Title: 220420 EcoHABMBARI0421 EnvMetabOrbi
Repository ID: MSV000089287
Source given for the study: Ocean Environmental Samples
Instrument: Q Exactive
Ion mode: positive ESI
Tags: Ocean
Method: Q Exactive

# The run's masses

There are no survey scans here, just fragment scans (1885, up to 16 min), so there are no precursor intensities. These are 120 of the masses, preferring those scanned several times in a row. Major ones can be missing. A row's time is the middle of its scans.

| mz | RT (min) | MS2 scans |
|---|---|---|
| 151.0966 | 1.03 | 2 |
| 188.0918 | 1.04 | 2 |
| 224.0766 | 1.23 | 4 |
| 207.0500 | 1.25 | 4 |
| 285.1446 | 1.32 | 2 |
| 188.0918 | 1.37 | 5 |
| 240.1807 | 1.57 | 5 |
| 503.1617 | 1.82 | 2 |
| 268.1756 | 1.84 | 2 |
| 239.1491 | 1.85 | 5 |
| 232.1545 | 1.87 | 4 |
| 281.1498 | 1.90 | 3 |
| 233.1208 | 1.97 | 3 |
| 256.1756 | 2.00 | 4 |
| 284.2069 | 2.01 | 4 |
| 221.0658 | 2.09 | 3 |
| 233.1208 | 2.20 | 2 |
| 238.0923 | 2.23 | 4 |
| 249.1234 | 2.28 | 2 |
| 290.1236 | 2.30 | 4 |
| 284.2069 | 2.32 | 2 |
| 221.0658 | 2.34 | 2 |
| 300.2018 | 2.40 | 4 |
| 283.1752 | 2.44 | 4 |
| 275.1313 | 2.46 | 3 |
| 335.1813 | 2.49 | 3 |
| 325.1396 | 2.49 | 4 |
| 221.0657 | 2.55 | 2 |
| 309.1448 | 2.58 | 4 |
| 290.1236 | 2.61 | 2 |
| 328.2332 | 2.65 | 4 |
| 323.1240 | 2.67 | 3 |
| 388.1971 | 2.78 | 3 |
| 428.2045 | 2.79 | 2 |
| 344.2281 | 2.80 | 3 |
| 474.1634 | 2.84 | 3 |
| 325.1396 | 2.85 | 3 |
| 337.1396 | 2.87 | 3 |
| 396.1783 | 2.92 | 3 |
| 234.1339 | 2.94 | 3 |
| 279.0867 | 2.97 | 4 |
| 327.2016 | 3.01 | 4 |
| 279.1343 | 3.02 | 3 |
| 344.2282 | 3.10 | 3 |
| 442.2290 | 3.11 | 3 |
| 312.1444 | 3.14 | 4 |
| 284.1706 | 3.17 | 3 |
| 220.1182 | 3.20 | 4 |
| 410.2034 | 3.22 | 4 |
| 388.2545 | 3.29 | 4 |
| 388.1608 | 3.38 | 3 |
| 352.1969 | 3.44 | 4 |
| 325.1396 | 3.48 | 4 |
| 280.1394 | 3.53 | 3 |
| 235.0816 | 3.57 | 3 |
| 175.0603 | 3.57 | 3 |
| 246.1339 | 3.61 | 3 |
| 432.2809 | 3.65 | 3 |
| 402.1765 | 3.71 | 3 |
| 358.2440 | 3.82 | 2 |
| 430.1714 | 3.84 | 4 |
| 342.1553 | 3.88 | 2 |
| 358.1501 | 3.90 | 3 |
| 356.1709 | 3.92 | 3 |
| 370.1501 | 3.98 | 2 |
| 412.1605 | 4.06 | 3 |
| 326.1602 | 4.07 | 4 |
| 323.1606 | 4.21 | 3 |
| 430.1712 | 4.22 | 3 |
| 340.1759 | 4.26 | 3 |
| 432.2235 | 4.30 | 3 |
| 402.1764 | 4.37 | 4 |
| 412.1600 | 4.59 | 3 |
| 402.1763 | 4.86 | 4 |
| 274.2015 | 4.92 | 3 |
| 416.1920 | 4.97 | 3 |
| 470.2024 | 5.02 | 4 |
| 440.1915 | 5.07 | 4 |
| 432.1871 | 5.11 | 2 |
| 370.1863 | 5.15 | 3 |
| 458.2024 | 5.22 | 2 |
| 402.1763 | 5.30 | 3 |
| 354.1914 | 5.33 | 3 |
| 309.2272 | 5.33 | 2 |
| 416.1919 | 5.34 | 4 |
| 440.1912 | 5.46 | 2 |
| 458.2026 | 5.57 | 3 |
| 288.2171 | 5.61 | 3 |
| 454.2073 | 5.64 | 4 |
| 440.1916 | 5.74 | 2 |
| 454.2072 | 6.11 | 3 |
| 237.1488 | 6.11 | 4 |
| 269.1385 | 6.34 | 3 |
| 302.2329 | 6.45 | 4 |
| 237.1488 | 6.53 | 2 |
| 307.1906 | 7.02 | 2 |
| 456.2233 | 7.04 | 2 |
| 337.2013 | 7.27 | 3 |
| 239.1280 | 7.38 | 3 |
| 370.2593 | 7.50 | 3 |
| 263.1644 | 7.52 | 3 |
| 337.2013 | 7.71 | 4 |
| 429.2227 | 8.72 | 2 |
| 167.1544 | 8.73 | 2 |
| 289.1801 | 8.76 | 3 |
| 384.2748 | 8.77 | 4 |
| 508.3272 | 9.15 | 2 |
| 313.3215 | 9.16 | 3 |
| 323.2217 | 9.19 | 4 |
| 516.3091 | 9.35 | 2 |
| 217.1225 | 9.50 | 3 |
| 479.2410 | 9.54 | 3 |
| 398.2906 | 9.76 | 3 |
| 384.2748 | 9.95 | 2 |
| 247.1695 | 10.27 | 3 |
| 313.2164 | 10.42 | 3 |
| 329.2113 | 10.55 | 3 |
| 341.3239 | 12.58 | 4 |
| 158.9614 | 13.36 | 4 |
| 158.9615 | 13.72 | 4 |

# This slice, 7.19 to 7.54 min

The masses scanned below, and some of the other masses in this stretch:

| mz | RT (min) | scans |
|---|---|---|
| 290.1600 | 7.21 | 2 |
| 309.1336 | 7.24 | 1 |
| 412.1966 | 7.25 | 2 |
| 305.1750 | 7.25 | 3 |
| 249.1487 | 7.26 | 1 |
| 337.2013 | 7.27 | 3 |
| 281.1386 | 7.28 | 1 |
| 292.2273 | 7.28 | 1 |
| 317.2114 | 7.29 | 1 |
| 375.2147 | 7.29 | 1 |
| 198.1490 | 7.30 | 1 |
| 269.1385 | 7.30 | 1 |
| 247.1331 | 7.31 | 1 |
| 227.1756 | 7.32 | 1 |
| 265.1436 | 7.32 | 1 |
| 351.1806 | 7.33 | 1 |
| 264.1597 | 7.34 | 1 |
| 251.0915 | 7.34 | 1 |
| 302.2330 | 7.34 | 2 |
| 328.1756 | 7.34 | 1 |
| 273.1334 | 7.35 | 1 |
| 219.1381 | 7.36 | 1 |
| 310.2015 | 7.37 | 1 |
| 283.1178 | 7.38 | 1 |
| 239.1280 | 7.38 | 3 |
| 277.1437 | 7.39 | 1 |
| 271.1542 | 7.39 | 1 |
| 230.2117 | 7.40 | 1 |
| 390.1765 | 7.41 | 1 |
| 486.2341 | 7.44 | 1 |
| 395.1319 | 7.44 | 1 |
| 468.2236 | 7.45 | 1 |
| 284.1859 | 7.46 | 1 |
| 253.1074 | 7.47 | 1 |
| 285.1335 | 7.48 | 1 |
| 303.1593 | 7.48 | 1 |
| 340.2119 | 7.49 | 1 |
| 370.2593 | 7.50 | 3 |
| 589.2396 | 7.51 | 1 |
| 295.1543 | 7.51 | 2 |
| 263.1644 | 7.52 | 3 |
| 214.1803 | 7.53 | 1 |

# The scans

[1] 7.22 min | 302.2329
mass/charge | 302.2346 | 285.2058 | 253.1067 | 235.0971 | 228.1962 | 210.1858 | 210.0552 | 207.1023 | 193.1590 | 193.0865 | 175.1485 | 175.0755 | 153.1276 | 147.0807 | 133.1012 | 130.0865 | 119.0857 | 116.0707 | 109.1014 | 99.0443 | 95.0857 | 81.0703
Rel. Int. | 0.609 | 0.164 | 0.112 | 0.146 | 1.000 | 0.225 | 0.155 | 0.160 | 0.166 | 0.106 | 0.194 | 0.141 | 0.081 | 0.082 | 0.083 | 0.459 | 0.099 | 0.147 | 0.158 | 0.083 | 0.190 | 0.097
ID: Precursor loses NH3 to 285.2058. By mass alone: 130.0865 C6H12NO2+, 116.0707 C5H10NO2+, 109.1014 C8H13+, 95.0857 C7H11+, 81.0703 C6H9+. Candidate ion formulas, none certain: C16H32NO4+, score 0.84. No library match.

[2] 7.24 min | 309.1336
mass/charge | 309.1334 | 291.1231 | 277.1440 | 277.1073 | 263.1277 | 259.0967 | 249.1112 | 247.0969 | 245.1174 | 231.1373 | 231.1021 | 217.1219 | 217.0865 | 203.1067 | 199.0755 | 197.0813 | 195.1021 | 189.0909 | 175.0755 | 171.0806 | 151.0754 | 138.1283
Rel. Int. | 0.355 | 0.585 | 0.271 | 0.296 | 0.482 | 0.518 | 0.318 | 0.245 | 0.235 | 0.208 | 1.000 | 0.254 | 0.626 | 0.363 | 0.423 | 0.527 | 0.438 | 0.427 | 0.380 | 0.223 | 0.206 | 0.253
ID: Ion C16H21O6+, likely [M+H]+ of C16H20O6; structure open. Estimated probability 0.95. Likely class: Prenol lipids.

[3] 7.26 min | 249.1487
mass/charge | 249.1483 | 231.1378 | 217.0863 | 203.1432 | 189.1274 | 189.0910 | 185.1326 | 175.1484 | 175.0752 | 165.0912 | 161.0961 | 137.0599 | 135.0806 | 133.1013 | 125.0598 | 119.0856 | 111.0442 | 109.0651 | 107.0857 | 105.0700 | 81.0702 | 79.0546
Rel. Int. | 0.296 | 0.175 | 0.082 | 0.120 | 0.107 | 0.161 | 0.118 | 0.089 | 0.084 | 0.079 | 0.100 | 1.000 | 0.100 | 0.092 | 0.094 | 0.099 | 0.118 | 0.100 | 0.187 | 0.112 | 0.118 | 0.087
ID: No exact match. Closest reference: 1,7,7-Trimethyl-1,2,3,3a,5a,6,7,8-Octahydrocyclopenta[c]pentalene-4-Carboxylic Acid, CC1CCC2C(C(=O)O)=CC3CC(C)(C)CC132 ([M+H]+ 235.1693), shifted by +13.9793 (+O -H2). That gives C15H20O3 ([M+H]+). The formula is firmer than the structure.

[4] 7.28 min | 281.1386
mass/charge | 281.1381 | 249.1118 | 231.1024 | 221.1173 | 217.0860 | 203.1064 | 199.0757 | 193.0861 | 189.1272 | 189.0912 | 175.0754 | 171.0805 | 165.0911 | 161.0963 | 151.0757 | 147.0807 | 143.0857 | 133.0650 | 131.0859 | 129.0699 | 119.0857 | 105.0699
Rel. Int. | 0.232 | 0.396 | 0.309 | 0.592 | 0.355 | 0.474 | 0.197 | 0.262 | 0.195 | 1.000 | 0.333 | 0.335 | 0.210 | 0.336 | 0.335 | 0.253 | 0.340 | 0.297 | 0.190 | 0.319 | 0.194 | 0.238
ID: Ion formula C15H21O5+; adduct and structure open. Estimated probability 1.00.

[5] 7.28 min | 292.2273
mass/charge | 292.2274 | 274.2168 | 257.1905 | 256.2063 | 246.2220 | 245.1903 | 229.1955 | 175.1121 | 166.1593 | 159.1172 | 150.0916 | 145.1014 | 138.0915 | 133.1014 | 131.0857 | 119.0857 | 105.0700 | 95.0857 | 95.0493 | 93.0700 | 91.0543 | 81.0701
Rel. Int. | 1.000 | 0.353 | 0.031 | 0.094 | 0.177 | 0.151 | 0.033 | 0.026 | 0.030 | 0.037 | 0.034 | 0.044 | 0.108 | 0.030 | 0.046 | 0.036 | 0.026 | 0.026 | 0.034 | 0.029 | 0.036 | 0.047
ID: Ion formula C18H30NO2+; adduct and structure open. Estimated probability 1.00.

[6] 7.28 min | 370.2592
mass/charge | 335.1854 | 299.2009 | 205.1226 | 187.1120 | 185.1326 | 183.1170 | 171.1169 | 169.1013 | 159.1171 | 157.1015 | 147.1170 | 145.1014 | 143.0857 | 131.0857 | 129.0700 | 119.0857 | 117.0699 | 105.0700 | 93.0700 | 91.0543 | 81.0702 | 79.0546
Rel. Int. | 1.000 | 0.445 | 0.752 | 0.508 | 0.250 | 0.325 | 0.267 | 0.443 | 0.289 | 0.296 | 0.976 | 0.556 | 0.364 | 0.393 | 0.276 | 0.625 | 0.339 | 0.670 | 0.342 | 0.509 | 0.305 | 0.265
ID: Ion C20H36NO5+, likely [M+NH4]+ of C20H32O5; structure open. Estimated probability 0.93.
Candidates for C20H32O5 [M+NH4]+, with the chance of each: PGF3alpha (LMFA03010138), CCC=CCC(O)C=CC1C(O)CC(O)C1CC=CCCCC(=O)O 12% | other 88%

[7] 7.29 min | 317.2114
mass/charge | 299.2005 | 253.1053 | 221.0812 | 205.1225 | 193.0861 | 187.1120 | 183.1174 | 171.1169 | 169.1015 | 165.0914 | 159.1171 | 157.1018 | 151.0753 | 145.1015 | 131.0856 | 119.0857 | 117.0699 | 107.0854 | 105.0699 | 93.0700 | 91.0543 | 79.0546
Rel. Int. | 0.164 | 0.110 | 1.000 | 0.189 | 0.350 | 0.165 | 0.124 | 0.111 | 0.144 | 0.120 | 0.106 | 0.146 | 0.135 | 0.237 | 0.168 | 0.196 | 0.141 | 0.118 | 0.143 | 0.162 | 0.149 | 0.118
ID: Precursor loses H2O to 299.2005. Ion formula C20H29O3+; adduct and structure open. Estimated probability 1.00.

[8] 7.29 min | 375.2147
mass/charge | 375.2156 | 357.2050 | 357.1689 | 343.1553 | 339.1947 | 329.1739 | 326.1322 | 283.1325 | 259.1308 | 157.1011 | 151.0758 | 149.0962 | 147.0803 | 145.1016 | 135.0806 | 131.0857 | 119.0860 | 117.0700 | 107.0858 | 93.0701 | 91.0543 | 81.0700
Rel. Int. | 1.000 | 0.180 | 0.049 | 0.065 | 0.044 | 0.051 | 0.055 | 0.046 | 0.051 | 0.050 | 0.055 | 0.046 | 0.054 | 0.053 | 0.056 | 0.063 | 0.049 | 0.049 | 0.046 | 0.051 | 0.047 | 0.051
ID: Ion C20H32NaO5+, likely [M+Na]+ of C20H32O5; structure open. Estimated probability 1.00.
Candidates for C20H32O5 [M+Na]+, with the chance of each: PGI2, CCCCCC(O)C=CC1C(O)CC2OC(=CCCCC(=O)O)CC21 45% | PGF3alpha (LMFA03010138), CCC=CCC(O)C=CC1C(O)CC(O)C1CC=CCCCC(=O)O 9% | other 46%

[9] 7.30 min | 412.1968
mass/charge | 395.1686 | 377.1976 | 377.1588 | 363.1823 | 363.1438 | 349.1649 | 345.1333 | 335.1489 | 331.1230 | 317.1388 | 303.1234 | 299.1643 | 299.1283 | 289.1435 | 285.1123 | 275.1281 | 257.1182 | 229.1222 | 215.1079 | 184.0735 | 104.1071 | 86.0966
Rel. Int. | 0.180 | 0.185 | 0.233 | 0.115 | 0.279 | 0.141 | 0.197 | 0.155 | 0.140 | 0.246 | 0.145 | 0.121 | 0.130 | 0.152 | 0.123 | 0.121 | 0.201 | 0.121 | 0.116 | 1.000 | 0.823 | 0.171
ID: Precursor loses H2O + NH3 to 377.1588. By mass alone: 104.1071 C5H14NO+, 86.0966 C5H12N+. Candidate ion formulas, none certain: C20H30NO8+, score 0.85. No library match.

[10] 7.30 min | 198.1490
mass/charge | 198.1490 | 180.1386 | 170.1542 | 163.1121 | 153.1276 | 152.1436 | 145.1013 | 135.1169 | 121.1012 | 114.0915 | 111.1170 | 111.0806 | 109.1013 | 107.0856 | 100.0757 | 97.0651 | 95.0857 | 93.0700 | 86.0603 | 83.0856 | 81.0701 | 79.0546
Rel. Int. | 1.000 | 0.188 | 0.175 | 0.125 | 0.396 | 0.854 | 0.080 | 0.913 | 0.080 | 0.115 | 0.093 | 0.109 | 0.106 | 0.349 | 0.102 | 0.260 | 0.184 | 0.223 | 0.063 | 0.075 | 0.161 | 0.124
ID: Ion formula C11H20NO2+; adduct and structure open. Estimated probability 1.00.

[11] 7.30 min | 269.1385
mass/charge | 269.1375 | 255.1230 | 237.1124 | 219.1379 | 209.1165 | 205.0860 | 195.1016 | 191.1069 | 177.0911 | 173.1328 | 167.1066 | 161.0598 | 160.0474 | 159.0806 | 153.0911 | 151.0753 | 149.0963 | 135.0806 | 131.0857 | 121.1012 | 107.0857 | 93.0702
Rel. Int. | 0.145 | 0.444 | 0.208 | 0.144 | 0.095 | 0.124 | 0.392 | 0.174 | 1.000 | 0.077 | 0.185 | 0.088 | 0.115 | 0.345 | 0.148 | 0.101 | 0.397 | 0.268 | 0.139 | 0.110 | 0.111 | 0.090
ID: Precursor loses CH4O to 237.1124, C6H10O5 to 107.0857. Ion C14H21O5+, likely [M+H]+ of C14H20O5; structure open. Estimated probability 0.87.

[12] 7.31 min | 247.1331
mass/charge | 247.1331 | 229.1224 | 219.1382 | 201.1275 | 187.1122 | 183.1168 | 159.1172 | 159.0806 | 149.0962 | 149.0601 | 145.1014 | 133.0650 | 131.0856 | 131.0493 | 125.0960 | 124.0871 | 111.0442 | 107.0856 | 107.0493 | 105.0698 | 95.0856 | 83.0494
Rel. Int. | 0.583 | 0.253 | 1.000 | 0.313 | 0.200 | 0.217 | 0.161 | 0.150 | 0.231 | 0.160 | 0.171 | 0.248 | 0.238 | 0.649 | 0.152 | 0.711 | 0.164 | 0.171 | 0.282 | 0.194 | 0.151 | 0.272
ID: Ion formula C15H19O3+; adduct and structure open. Estimated probability 1.00.

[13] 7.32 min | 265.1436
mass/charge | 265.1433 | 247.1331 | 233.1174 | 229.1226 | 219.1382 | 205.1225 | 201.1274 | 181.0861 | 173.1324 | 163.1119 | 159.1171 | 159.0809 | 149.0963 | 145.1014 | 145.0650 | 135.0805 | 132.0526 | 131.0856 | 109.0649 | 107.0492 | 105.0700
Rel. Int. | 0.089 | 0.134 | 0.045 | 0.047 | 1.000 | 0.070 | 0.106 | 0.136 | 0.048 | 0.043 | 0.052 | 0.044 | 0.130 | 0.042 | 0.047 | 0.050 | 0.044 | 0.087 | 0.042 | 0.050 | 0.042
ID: Precursor loses H2O to 247.1331, CH2O2 to 219.1382, CH2O2 + H2O to 201.1274. [M+H]+ of C15H20O4, probably CC(C(=O)O)=C1CCC2(C)CCC(=O)C(C)C2C1=O. Estimated probability 0.75.
Candidates for C15H20O4 [M+H]+, with the chance of each: CC(C(=O)O)=C1CCC2(C)CCC(=O)C(C)C2C1=O 75% | other 25%

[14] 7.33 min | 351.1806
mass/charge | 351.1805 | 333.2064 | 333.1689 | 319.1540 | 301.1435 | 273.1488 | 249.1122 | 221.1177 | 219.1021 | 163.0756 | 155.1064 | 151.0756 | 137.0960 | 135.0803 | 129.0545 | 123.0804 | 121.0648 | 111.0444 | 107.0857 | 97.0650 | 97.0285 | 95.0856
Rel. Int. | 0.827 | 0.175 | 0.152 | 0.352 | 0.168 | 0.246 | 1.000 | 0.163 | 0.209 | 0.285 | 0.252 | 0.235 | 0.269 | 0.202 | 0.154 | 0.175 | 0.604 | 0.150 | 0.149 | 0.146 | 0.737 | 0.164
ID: Ion formula C19H27O6+; adduct and structure open. Estimated probability 0.97.

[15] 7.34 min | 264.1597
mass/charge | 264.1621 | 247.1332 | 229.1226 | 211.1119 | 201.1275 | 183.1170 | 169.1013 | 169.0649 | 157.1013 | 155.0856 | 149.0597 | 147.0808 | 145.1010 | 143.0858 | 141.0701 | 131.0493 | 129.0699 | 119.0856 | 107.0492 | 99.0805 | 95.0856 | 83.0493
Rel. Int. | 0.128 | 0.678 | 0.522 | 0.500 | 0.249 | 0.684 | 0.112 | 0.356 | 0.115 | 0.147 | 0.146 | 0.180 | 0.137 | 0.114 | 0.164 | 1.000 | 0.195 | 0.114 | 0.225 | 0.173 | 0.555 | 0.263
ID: Ion C15H22NO3+, likely [M+NH4]+ of C15H18O3; structure open. Estimated probability 0.97.

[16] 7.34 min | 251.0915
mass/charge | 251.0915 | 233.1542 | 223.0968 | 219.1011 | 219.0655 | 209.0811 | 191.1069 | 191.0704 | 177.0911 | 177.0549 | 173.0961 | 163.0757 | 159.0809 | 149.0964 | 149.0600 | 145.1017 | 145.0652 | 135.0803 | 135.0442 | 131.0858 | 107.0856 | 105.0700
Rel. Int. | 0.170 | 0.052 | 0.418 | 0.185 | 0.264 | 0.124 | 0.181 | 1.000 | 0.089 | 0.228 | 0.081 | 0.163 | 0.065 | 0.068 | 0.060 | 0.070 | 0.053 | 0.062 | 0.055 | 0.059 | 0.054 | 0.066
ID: Ion formula C13H15O5+; adduct and structure open. Estimated probability 1.00.

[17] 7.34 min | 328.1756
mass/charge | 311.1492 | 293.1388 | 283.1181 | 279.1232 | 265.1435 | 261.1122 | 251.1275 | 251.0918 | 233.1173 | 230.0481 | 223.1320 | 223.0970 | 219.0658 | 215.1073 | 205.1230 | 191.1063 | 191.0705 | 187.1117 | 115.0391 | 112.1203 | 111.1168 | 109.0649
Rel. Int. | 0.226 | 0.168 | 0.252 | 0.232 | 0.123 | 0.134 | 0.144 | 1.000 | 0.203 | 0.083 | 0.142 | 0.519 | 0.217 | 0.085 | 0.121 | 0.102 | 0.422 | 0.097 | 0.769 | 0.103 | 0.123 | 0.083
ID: Ion C16H26NO6+, likely [M+NH4]+ of C16H22O6; structure open. Estimated probability 0.98.

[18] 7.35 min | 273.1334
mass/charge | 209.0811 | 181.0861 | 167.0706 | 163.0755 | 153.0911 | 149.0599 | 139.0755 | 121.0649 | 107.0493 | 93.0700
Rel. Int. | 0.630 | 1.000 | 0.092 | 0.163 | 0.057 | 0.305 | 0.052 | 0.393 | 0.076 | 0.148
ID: Ion C13H21O6+, likely [M+H]+ of C13H20O6; structure open. Estimated probability 0.98.
Candidates for C13H20O6 [M+H]+, with the chance of each: trimethyl (E)-hept-3-ene-1,1,7-tricarboxylate, COC(=O)CCCC=CCC(C(=O)OC)C(=O)OC 12% | C=C(C(=O)OC)C(CCCCC(=O)OC)C(=O)OC (in silico) 5% | other 83%

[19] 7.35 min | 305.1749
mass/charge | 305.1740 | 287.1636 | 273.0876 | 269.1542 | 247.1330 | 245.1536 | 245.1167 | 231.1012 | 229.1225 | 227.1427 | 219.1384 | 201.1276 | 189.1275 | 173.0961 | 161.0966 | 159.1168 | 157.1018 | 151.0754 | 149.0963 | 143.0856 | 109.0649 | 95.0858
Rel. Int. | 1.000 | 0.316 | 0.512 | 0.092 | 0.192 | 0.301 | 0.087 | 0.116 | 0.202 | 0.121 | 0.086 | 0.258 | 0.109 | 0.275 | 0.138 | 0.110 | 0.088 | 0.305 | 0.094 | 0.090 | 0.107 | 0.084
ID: Precursor loses H2O to 287.1636, 2 H2O to 269.1542, C2H4O2 to 245.1536, C6H10O4 to 159.1168. Ion formula C18H25O4+; adduct and structure open. Estimated probability 1.00.

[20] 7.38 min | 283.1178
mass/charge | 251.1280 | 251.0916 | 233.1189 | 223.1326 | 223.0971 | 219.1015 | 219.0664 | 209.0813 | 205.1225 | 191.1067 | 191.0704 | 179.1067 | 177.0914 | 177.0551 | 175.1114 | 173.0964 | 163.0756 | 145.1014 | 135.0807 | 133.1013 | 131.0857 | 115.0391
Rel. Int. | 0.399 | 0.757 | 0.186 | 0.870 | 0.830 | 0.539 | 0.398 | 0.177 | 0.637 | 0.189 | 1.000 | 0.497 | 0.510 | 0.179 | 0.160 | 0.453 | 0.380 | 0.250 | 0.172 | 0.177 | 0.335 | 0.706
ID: Precursor loses CH4O to 251.0916, C2H4O2 to 223.0971, CH2O2 + H2O to 219.1015. Ion C14H19O6+, likely [M+H]+ of C14H18O6; structure open. Estimated probability 0.89.

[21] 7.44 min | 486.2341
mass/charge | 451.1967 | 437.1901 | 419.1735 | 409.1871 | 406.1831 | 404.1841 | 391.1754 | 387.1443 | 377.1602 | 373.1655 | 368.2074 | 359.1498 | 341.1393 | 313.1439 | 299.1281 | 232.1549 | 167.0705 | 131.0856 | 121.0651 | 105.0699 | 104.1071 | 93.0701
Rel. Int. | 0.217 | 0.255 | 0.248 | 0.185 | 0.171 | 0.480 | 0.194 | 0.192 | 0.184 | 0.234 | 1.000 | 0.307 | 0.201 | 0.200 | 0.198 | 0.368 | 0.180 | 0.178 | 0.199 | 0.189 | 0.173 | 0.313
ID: Precursor loses H2O + NH3 to 451.1967. Ion formula probably C23H36NO10+. Estimated probability 0.81.

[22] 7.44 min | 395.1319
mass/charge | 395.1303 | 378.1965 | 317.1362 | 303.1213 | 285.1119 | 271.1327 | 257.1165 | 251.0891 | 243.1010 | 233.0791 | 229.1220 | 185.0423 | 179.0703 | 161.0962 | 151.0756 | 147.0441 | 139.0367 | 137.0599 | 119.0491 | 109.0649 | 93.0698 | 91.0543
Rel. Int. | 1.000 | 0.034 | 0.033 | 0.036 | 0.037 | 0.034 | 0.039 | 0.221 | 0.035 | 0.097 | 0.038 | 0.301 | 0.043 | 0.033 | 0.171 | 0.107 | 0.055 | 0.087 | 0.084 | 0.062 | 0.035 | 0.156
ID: Precursor loses C6H10O5 to 233.0791. Ion formula probably C17H24NaO9+. Estimated probability 0.83.

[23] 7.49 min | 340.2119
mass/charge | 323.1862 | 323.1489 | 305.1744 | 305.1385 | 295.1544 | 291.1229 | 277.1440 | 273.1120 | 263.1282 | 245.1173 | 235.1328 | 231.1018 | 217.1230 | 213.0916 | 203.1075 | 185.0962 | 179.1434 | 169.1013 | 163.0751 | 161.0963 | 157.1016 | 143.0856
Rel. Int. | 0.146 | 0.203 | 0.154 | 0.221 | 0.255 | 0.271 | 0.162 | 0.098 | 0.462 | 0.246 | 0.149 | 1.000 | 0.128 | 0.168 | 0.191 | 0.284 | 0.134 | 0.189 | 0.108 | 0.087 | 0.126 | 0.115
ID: Precursor loses NH3 to 323.1862, H2O + NH3 to 305.1744, C2H7N to 295.1544. Ion C18H30NO5+, likely [M+NH4]+ of C18H26O5; structure open. Estimated probability 0.84.

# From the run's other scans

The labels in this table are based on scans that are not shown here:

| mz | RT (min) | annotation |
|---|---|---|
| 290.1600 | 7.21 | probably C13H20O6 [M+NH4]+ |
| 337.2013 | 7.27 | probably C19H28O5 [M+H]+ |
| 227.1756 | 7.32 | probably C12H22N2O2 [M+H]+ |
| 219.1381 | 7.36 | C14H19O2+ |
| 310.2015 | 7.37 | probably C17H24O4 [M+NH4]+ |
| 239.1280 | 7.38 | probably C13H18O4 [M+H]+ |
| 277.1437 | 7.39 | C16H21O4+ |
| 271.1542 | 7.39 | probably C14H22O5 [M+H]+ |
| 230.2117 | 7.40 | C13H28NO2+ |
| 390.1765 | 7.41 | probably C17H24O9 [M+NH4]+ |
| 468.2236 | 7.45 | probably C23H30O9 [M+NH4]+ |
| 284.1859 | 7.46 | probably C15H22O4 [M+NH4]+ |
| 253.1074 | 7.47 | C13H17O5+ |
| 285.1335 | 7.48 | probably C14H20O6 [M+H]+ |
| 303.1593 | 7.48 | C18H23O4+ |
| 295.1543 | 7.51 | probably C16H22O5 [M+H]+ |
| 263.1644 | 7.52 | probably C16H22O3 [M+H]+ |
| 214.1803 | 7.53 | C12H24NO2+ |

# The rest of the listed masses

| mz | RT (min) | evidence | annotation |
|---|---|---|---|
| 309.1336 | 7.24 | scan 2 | probably C16H20O6 [M+H]+ |
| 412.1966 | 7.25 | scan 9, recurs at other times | not assigned (perhaps background, or a peak's tail) |
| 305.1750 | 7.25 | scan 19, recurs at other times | C18H25O4+ (perhaps background, or a peak's tail) |
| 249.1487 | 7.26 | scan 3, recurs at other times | probably C15H20O3 [M+H]+ (perhaps background, or a peak's tail) |
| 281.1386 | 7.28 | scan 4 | C15H21O5+ |
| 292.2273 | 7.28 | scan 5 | C18H30NO2+ |
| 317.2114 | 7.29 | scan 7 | C20H29O3+ |
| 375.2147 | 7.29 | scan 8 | probably C20H32O5 [M+Na]+ |
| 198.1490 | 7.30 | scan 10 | C11H20NO2+ |
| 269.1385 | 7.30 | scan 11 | probably C14H20O5 [M+H]+ |
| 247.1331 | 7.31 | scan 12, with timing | probably [M+H-H2O]+ of the molecule that gives 265.1436 (likely CC(C(=O)O)=C1CCC2(C)CCC(=O)C(C)C2C1=O) |
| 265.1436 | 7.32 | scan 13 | likely CC(C(=O)O)=C1CCC2(C)CCC(=O)C(C)C2C1=O, C15H20O4 [M+H]+ |
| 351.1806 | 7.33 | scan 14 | C19H27O6+ |
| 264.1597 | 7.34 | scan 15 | probably C15H18O3 [M+NH4]+ |
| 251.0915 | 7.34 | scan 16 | C13H15O5+ |
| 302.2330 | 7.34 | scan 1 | not assigned |
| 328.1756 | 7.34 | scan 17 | probably C16H22O6 [M+NH4]+ |
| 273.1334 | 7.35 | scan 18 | probably C13H20O6 [M+H]+ |
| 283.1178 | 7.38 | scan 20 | probably C14H18O6 [M+H]+ |
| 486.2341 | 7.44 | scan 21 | tentatively C23H36NO10+ |
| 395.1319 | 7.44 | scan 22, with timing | probably [M+Na]+ of the molecule that gives 390.1765 (C17H24O9) |
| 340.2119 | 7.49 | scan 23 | probably C18H26O5 [M+NH4]+ |
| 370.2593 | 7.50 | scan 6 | probably C20H32O5 [M+NH4]+ |
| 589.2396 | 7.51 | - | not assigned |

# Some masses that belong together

- At 7.32 min, 2 masses probably come from one molecule, likely CC(C(=O)O)=C1CCC2(C)CCC(=O)C(C)C2C1=O (C15H20O4): 265.1436 [M+H]+ and 247.1331 [M+H-H2O]+.
- At 7.41 min, 2 masses probably come from one molecule, C17H24O9: 390.1765 [M+NH4]+ and 395.1319 [M+Na]+.